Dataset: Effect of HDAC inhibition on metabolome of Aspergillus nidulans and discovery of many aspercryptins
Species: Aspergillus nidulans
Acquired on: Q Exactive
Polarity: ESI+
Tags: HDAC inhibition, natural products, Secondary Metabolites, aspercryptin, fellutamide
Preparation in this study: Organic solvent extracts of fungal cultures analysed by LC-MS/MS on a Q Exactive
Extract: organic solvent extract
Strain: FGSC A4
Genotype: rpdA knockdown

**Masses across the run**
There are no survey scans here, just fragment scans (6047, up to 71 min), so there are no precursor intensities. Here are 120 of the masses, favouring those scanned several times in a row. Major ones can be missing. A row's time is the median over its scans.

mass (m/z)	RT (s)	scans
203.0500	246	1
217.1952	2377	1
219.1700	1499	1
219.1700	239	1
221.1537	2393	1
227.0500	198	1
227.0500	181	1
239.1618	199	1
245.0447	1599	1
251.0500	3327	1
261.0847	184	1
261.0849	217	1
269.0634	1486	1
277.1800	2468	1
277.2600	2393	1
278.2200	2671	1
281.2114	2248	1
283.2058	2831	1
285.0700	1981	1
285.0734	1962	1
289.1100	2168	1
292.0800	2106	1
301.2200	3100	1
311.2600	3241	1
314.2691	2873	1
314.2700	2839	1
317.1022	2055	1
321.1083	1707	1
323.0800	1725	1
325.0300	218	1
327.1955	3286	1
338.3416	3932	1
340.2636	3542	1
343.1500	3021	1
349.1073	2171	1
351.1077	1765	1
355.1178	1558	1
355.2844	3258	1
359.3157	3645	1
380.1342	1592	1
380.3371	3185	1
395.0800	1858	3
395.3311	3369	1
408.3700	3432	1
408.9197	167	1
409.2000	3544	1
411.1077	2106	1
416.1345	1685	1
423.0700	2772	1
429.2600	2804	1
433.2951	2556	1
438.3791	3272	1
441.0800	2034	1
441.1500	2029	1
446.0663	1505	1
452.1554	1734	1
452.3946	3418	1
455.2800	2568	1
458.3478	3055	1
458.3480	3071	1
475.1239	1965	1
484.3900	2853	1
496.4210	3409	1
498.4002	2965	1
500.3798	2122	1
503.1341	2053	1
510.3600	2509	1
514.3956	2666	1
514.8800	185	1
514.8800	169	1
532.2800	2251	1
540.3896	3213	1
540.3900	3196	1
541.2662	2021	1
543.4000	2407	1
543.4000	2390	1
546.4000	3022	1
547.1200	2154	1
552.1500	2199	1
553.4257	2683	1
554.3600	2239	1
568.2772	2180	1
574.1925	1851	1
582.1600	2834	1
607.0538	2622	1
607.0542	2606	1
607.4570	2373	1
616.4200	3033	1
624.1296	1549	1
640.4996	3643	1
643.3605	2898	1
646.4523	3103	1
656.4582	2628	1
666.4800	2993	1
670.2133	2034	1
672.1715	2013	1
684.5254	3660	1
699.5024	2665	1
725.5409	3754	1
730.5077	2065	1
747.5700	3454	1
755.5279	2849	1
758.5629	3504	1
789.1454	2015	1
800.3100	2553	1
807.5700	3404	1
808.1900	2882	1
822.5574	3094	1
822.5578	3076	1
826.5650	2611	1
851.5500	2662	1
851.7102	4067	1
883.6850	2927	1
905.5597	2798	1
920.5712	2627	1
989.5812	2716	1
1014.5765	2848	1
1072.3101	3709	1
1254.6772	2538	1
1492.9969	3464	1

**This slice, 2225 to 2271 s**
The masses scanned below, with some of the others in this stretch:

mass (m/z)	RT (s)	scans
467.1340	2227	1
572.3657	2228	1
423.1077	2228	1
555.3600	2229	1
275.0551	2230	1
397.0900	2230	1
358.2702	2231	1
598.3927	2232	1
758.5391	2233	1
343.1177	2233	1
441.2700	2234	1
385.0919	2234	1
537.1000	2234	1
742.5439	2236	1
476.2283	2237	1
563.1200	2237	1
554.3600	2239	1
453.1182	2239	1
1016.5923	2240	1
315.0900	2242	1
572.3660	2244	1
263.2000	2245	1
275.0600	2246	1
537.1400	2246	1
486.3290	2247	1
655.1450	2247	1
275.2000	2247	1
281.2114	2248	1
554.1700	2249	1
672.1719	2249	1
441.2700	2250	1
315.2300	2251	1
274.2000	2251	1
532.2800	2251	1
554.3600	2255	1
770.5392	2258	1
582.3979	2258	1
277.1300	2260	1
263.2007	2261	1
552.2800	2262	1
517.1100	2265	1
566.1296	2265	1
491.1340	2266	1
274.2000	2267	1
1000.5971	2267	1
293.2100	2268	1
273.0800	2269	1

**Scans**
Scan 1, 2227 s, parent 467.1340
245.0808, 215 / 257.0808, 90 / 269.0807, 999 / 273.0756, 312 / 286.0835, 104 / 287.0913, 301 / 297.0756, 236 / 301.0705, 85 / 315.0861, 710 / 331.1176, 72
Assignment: Ion formula probably C25H23O9+.

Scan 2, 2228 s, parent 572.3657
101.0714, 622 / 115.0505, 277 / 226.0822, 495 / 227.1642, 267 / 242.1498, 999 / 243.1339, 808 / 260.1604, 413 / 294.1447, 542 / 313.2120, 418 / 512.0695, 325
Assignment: [M+H]+ of C27H49N5O8; a weak lead is CCCCCCCCCC(O)CC(=O)NC(CC(N)=O)C(=O)NC(CCC(N)=O)C(=O)NC(CC(C)C)C(=O)O or something close to it. (p = 0.51). Likely class: Carboxylic acids and derivatives.
Structure candidates for C27H49N5O8 [M+H]+, most likely first: CCCCCCCCCC(O)CC(=O)NC(CC(N)=O)C(=O)NC(CCC(N)=O)C(=O)NC(CC(C)C)C(=O)O 0.11; Fellutamide A, CCCCCCCCCC(O)CC(=O)NC(CC(N)=O)C(=O)NC(C(=O)NC(C=O)CC(C)C)C(O)CC(N)=O 0.07; something else 0.82
Peak formulas, by exact mass: 101.0714: C4H9N2O+; 115.0505: C4H7N2O2+; 226.0822: C9H12N3O4+; 227.1642: C13H23O3+; 242.1498: C11H20N3O3+; 243.1339: C11H19N2O4+; 260.1604: C11H22N3O4+; 313.2120: C14H27N5O3+•

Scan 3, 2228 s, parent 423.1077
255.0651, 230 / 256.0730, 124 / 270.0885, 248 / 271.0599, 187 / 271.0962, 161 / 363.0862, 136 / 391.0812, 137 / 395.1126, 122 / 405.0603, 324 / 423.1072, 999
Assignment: The ion is C23H19O8+.

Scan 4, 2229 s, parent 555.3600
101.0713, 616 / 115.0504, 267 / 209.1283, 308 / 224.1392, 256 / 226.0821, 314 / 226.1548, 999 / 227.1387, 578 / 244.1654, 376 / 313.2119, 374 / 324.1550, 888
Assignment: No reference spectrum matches. Formula: undetermined. By mass alone: 115.0504 C4H7N2O2+, 101.0713 C4H9N2O+.

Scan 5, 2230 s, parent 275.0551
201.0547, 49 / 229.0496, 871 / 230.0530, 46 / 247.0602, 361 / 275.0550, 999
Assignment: C14H11O6+; most likely C14H10O6 as [M+H]+. No structure assigned. (p = 0.87).
Peak formulas, by exact mass: 201.0547: C12H9O3+ (loss of C2H2O3); 229.0496: C13H9O4+ (loss of CH2O2); 247.0602: C13H11O5+ (loss of CO); 275.0550: C14H11O6+ (precursor)

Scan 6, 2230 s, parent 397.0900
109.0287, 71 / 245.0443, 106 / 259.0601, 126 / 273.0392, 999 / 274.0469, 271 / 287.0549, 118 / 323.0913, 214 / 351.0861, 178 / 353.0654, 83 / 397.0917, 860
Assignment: C21H17O8+; most likely C21H16O8 as [M+H]+. No structure assigned.

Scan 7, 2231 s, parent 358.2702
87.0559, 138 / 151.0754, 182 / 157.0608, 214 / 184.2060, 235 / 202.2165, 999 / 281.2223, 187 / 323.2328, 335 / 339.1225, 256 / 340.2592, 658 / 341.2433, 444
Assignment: C18H36N3O4+; most likely C18H35N3O4 as [M+H]+. No structure assigned. (p = 0.93). Likely class: Carboxylic acids and derivatives.
Peak formulas, by exact mass: 87.0559: C3H7N2O+; 151.0754: C9H11O2+; 157.0608: C6H9N2O3+; 184.2060: C12H26N+; 202.2165: C12H28NO+; 281.2223: C16H29N2O2+ (loss of C2H7NO2)

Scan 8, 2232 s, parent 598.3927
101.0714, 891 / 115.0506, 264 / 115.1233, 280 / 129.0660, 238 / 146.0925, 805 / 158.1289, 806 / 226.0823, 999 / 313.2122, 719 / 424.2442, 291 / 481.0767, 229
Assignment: C28H52N7O7+; most likely C28H51N7O7 as [M+H]+. No structure assigned. (p = 0.80).
Peak formulas, by exact mass: 101.0714: C4H9N2O+; 115.0506: C4H7N2O2+; 115.1233: C6H15N2+; 129.0660: C5H9N2O2+; 146.0925: C5H12N3O2+; 158.1289: C7H16N3O+; 226.0823: C9H12N3O4+

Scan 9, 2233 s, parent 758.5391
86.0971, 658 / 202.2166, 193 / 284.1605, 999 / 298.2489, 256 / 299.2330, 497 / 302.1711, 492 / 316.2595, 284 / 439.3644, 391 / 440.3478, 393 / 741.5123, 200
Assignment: [M+H]+ of C37H71N7O9; a weak lead is Aspercryptin A1, CCCCCCCCCCC(CO)NC(=O)C(CC(N)=O)NC(=O)C(CCCCCC)NC(=O)C(NC(=O)C(NC(=O)C(N)CO)C(C)O)C(C)CC or something close to it. (p = 0.51). Likely class: Carboxylic acids and derivatives.
Structure candidates for C37H71N7O9 [M+H]+, most likely first: Aspercryptin A1, CCCCCCCCCCC(CO)NC(=O)C(CC(N)=O)NC(=O)C(CCCCCC)NC(=O)C(NC(=O)C(NC(=O)C(N)CO)C(C)O)C(C)CC 0.41; something else 0.59
Peak formulas, by exact mass: 86.0971: C5H12N+; 202.2166: C12H28NO+; 440.3478: C22H44N6O3+•; 741.5123: C37H69N6O9+ (loss of NH3)

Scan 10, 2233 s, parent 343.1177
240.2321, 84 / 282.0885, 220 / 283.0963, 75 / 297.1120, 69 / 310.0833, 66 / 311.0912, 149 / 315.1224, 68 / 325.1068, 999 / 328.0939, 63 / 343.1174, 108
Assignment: C19H19O6+; most likely C19H18O6 as [M+H]+. No structure assigned.

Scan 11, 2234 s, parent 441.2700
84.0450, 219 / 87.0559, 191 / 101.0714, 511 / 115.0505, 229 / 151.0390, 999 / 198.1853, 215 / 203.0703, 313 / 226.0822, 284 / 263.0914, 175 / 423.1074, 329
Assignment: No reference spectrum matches. Formula: undetermined. By mass alone: 115.0505 C4H7N2O2+, 101.0714 C4H9N2O+, 87.0559 C3H7N2O+, 84.0450 C4H6NO+. Possible markers: 84.0450 (glutamate or glutamine fragment).

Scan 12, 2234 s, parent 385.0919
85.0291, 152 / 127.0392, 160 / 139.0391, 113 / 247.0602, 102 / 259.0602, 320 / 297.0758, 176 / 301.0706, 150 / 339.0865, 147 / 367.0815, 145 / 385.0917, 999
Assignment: The ion is C20H17O8+. (p = 1.00).
Peak formulas, by exact mass: 85.0291: C4H5O2+; 127.0392: C6H7O3+; 139.0391: C7H7O3+; 247.0602: C13H11O5+; 259.0602: C14H11O5+; 297.0758: C17H13O5+ (loss of C3H4O3); 301.0706: C16H13O6+ (loss of C4H4O2); 339.0865: C19H15O6+ (loss of CH2O2); 367.0815: C20H15O7+ (loss of H2O); 385.0917: C20H17O8+ (precursor)

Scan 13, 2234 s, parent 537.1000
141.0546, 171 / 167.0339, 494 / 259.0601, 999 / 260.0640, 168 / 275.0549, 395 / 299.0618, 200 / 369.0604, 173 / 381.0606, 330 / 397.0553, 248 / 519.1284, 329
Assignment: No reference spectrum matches. Formula: undetermined.

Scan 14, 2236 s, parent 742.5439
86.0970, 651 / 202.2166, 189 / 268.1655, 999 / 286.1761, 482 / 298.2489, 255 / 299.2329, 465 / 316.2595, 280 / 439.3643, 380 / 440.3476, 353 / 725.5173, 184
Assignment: [M+H]+ of C37H71N7O8; a weak lead is Aspercryptin A2, CCCCCCCCCCC(CO)NC(=O)C(CC(N)=O)NC(=O)C(CCCCCC)NC(=O)C(NC(=O)C(NC(=O)C(C)N)C(C)O)C(C)CC or something close to it. (p = 0.51).
Structure candidates for C37H71N7O8 [M+H]+, most likely first: Aspercryptin A2, CCCCCCCCCCC(CO)NC(=O)C(CC(N)=O)NC(=O)C(CCCCCC)NC(=O)C(NC(=O)C(NC(=O)C(C)N)C(C)O)C(C)CC 0.41; something else 0.59
Peak formulas, by exact mass: 86.0970: C5H12N+; 202.2166: C12H28NO+; 440.3476: C22H44N6O3+•; 725.5173: C37H69N6O8+ (loss of NH3)

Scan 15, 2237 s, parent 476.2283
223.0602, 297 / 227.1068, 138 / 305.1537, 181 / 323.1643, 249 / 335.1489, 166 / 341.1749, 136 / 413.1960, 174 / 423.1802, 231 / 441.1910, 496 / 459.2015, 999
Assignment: C25H34NO8+; most likely C25H30O8 as [M+NH4]+. No structure assigned. (p = 0.99).
Peak formulas, by exact mass: 223.0602: C11H11O5+; 227.1068: C15H15O2+; 323.1643: C21H23O3+; 335.1489: C18H23O6+; 341.1749: C21H25O4+; 413.1960: C24H29O6+ (loss of CH5NO2); 423.1802: C25H27O6+ (loss of 2 H2O + NH3); 441.1910: C25H29O7+ (loss of H2O + NH3); 459.2015: C25H31O8+ (loss of NH3)

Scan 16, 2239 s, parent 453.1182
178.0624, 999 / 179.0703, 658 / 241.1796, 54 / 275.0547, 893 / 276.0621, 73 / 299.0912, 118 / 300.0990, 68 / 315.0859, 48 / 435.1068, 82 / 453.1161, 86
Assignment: C24H21O9+; most likely C24H20O9 as [M+H]+. No structure assigned. (p = 0.88).
Peak formulas, by exact mass: 178.0624: C10H10O3+•; 179.0703: C10H11O3+; 453.1161: C24H21O9+ (precursor)

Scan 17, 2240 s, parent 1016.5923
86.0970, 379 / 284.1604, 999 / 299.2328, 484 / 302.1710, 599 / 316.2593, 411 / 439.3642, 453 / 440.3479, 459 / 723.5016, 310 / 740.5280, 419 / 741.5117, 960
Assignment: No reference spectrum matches. Formula: undetermined. By mass alone: 86.0970 C5H12N+. Possible markers: 86.0970 (leucine or isoleucine immonium).

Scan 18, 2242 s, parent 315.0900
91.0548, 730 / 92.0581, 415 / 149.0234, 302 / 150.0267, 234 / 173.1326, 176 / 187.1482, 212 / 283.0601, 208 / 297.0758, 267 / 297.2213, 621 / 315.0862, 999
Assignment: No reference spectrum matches. Formula: undetermined. By mass alone: 173.1326 C13H17+, 149.0234 C8H5O3+, 91.0548 C7H7+. Possible markers: 149.0234 (phthalate), 91.0548 (benzyl or tropylium).

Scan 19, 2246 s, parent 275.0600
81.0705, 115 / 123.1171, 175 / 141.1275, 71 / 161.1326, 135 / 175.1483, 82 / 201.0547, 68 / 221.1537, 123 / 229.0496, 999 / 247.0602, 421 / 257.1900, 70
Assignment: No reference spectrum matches. Formula: undetermined. By mass alone: 123.1171 C9H15+, 81.0705 C6H9+.

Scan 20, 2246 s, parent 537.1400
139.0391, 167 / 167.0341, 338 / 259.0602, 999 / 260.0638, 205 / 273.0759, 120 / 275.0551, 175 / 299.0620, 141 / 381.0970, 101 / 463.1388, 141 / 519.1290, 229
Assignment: The ion is C28H25O11+. (p = 0.94).
Peak formulas, by exact mass: 139.0391: C7H7O3+; 167.0341: C8H7O4+; 259.0602: C14H11O5+; 273.0759: C15H13O5+; 275.0551: C14H11O6+; 299.0620: C9H15O11+; 381.0970: C21H17O7+; 463.1388: C26H23O8+ (loss of C2H2O3); 519.1290: C28H23O10+ (loss of H2O)

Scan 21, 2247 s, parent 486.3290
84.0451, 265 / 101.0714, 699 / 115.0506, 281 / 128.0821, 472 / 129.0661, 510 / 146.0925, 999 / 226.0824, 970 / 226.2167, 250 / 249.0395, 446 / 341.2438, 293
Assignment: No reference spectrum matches. Formula: undetermined. By mass alone: 146.0925 C5H12N3O2+, 129.0661 C5H9N2O2+, 128.0821 C5H10N3O+, 115.0506 C4H7N2O2+, 101.0714 C4H9N2O+, 84.0451 C4H6NO+. Possible markers: 84.0451 (glutamate or glutamine fragment).

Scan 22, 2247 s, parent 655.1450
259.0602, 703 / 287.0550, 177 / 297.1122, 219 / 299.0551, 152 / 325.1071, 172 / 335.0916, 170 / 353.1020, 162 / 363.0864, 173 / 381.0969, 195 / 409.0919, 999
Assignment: Ion formula probably C35H27O13+. (p = 0.65).
Peak formulas, by exact mass: 259.0602: C14H11O5+; 287.0550: C15H11O6+; 297.1122: C18H17O4+; 299.0551: C16H11O6+; 325.1071: C19H17O5+; 335.0916: C20H15O5+; 353.1020: C20H17O6+; 363.0864: C21H15O6+; 381.0969: C21H17O7+; 409.0919: C22H17O8+

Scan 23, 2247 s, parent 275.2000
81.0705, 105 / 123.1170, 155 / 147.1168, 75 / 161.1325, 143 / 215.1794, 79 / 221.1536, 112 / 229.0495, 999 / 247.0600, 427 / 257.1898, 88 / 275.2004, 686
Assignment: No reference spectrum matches. Formula: undetermined. By mass alone: 161.1325 C12H17+, 147.1168 C11H15+, 123.1170 C9H15+, 81.0705 C6H9+.

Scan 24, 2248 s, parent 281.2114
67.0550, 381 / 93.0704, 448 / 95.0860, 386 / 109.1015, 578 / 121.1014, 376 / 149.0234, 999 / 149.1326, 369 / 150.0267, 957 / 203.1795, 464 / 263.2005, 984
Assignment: C17H29O3+; most likely C17H28O3 as [M+H]+. No structure assigned. (p = 0.78).
Peak formulas, by exact mass: 67.0550: C5H7+; 93.0704: C7H9+; 95.0860: C7H11+; 109.1015: C8H13+; 121.1014: C9H13+; 149.1326: C11H17+; 203.1795: C15H23+ (loss of C2H6O3); 263.2005: C17H27O2+ (loss of H2O)

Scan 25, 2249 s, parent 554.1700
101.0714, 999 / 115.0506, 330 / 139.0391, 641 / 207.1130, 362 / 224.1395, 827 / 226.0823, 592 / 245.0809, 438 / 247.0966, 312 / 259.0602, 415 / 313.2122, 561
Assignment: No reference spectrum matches. Formula: undetermined. By mass alone: 139.0391 C7H7O3+, 115.0506 C4H7N2O2+, 101.0714 C4H9N2O+.

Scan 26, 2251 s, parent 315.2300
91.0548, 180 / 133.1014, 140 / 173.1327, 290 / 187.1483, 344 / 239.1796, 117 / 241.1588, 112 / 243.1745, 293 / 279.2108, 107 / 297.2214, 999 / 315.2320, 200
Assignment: Ion formula probably C21H31O2+. (p = 0.80).
Peak formulas, by exact mass: 91.0548: C7H7+; 133.1014: C10H13+; 173.1327: C13H17+; 187.1483: C14H19+; 239.1796: C18H23+ (loss of C3H8O2); 241.1588: C17H21O+ (loss of C4H10O); 243.1745: C17H23O+ (loss of C4H8O); 279.2108: C21H27+ (loss of 2 H2O); 297.2214: C21H29O+ (loss of H2O); 315.2320: C21H31O2+ (precursor)

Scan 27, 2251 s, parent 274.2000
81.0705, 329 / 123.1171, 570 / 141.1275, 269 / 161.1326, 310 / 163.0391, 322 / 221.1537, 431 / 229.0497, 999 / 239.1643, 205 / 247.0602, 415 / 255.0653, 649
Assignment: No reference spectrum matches. Formula: undetermined. Mass differences fit H2O + NH3 to 239.1643. By mass alone: 141.1275 C9H17O+, 123.1171 C9H15+, 81.0705 C6H9+.

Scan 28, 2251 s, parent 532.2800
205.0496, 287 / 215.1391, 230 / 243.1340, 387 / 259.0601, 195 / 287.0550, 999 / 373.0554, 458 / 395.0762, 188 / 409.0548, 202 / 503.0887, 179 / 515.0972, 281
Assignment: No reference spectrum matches. Formula: undetermined.

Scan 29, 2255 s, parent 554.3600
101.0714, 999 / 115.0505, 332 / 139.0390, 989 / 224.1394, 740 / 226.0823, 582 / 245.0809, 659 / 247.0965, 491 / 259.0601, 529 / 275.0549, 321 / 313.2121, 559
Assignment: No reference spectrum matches. Formula: undetermined. By mass alone: 139.0390 C7H7O3+, 115.0505 C4H7N2O2+, 101.0714 C4H9N2O+.

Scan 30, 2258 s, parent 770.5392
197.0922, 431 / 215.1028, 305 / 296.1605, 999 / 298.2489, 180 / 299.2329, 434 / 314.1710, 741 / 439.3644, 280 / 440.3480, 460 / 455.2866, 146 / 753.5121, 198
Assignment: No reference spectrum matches. Formula: undetermined.

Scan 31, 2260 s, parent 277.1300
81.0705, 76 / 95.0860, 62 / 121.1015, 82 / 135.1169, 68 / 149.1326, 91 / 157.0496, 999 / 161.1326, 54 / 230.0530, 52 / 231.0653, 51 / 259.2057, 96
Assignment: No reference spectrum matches. Formula: undetermined. By mass alone: 161.1326 C12H17+, 135.1169 C10H15+, 121.1015 C9H13+, 95.0860 C7H11+, 81.0705 C6H9+.

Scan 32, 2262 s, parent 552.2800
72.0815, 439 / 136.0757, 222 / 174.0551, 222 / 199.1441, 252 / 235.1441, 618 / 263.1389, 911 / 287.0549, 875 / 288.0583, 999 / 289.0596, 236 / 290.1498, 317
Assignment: Ion formula probably C29H38N5O6+. A better scan would help confirm this. (p = 0.69).
Peak formulas, by exact mass: 72.0815: C4H10N+; 136.0757: C8H10NO+; 174.0551: C10H8NO2+; 199.1441: C10H19N2O2+; 235.1441: C13H19N2O2+

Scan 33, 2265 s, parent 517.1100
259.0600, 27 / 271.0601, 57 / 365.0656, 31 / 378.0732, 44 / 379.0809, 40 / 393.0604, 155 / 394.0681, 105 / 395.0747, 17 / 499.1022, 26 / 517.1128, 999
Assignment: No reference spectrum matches. Ranked ion formulas (unconfirmed): C26H22NaO10+, score 0.63. The first would be C26H22O10 as [M+Na]+. Under C26H22NaO10+: fragments: 499.1022 C26H20NaO9+, 395.0747 C19H16NaO8+, 379.0809 C19H16NaO7+, 271.0601 C15H11O5+, 259.0600 C14H11O5+.

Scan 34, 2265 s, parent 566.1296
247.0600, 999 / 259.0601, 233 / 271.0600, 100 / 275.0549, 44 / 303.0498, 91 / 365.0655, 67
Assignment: C28H24NO12+; most likely C28H20O12 as [M+NH4]+. No structure assigned. (p = 0.85).
Peak formulas, by exact mass: 247.0600: C13H11O5+; 259.0601: C14H11O5+; 275.0549: C14H11O6+; 303.0498: C15H11O7+; 365.0655: C20H13O7+

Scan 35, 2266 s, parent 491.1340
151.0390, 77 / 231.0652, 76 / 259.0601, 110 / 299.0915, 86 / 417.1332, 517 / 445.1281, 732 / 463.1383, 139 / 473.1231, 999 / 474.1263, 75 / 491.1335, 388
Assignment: C27H23O9+; most likely C27H22O9 as [M+H]+. No structure assigned. (p = 0.95).
Peak formulas, by exact mass: 151.0390: C8H7O3+; 231.0652: C13H11O4+; 259.0601: C14H11O5+; 299.0915: C17H15O5+; 417.1332: C25H21O6+ (loss of C2H2O3); 445.1281: C26H21O7+ (loss of CH2O2); 473.1231: C27H21O8+ (loss of H2O); 491.1335: C27H23O9+ (precursor)

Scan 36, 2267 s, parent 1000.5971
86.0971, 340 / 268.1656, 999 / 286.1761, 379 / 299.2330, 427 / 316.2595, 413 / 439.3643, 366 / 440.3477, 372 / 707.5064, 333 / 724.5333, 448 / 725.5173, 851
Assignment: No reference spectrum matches. Formula: undetermined. By mass alone: 86.0971 C5H12N+. Possible markers: 86.0971 (leucine or isoleucine immonium).

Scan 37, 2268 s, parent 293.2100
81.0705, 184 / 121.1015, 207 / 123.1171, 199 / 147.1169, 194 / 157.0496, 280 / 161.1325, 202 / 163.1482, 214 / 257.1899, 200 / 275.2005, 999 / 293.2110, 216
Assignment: Level 4: C18H29O3+.
Peak formulas, by exact mass: 81.0705: C6H9+; 121.1015: C9H13+; 123.1171: C9H15+; 147.1169: C11H15+; 161.1325: C12H17+; 163.1482: C12H19+; 257.1899: C18H25O+ (loss of 2 H2O); 275.2005: C18H27O2+ (loss of H2O); 293.2110: C18H29O3+ (precursor)

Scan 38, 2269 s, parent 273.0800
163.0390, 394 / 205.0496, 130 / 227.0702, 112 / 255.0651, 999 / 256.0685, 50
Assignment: Likely calcium adduct ion: CaC14H17O3+. (p = 0.57)

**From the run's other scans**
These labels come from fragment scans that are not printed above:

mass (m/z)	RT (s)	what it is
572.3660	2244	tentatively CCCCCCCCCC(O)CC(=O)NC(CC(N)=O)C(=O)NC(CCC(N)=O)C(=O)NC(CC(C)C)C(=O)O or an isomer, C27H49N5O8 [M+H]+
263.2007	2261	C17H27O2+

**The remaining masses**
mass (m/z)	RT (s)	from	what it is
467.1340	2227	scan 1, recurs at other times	tentatively C25H23O9+ (perhaps background, or a peak's tail)
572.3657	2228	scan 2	tentatively CCCCCCCCCC(O)CC(=O)NC(CC(N)=O)C(=O)NC(CCC(N)=O)C(=O)NC(CC(C)C)C(=O)O or an isomer, C27H49N5O8 [M+H]+
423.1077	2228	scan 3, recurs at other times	probably C23H19O8+ (perhaps background, or a peak's tail)
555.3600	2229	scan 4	unassigned
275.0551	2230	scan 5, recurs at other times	probably C14H10O6 [M+H]+ (perhaps background, or a peak's tail)
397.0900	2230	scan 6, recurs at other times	probably C21H16O8 [M+H]+ (perhaps background, or a peak's tail)
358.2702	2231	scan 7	probably C18H35N3O4 [M+H]+
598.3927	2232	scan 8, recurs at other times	probably C28H51N7O7 [M+H]+ (perhaps background, or a peak's tail)
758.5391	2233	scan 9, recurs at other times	tentatively Aspercryptin A1 or an isomer, C37H71N7O9 [M+H]+ (perhaps background, or a peak's tail)
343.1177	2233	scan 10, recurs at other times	probably C19H18O6 [M+H]+ (perhaps background, or a peak's tail)
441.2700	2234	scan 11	unassigned
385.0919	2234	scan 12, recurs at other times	C20H17O8+ (perhaps background, or a peak's tail)
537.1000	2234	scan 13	unassigned
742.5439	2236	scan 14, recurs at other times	tentatively Aspercryptin A2 or an isomer, C37H71N7O8 [M+H]+ (perhaps background, or a peak's tail)
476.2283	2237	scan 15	probably C25H30O8 [M+NH4]+
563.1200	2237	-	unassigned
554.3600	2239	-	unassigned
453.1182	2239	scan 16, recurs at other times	probably C24H20O9 [M+H]+ (perhaps background, or a peak's tail)
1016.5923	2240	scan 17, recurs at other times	unassigned (perhaps background, or a peak's tail)
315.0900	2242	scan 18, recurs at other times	unassigned (perhaps background, or a peak's tail)
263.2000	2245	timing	probably [M+H-H2O]+ of the molecule that gives 281.2114 (C17H28O3)
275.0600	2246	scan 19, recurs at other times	unassigned (perhaps background, or a peak's tail)
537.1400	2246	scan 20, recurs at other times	C28H25O11+ (perhaps background, or a peak's tail)
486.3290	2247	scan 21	unassigned
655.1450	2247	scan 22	tentatively C35H27O13+
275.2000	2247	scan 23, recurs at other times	unassigned (perhaps background, or a peak's tail)
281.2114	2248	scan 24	probably C17H28O3 [M+H]+
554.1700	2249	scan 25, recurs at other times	unassigned (perhaps background, or a peak's tail)
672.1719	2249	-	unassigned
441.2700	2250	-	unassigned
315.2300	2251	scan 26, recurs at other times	tentatively C21H31O2+ (perhaps background, or a peak's tail)
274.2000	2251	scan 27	unassigned
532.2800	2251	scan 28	unassigned
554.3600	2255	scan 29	unassigned
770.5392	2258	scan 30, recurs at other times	unassigned (perhaps background, or a peak's tail)
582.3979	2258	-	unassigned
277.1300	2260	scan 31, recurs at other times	unassigned (perhaps background, or a peak's tail)
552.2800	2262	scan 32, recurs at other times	tentatively C29H38N5O6+ (perhaps background, or a peak's tail)
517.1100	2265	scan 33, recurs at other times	unassigned (perhaps background, or a peak's tail)
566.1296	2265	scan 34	probably C28H20O12 [M+NH4]+
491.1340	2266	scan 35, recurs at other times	probably C27H22O9 [M+H]+ (perhaps background, or a peak's tail)
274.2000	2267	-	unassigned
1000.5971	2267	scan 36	unassigned
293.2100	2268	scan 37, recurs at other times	C18H29O3+ (perhaps background, or a peak's tail)
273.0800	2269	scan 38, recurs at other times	probably a calcium adduct ion (perhaps background, or a peak's tail)

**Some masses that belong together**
- At 2248 s, 2 masses probably come from one molecule, C17H28O3: 281.2114 [M+H]+ and 263.2000 [M+H-H2O]+.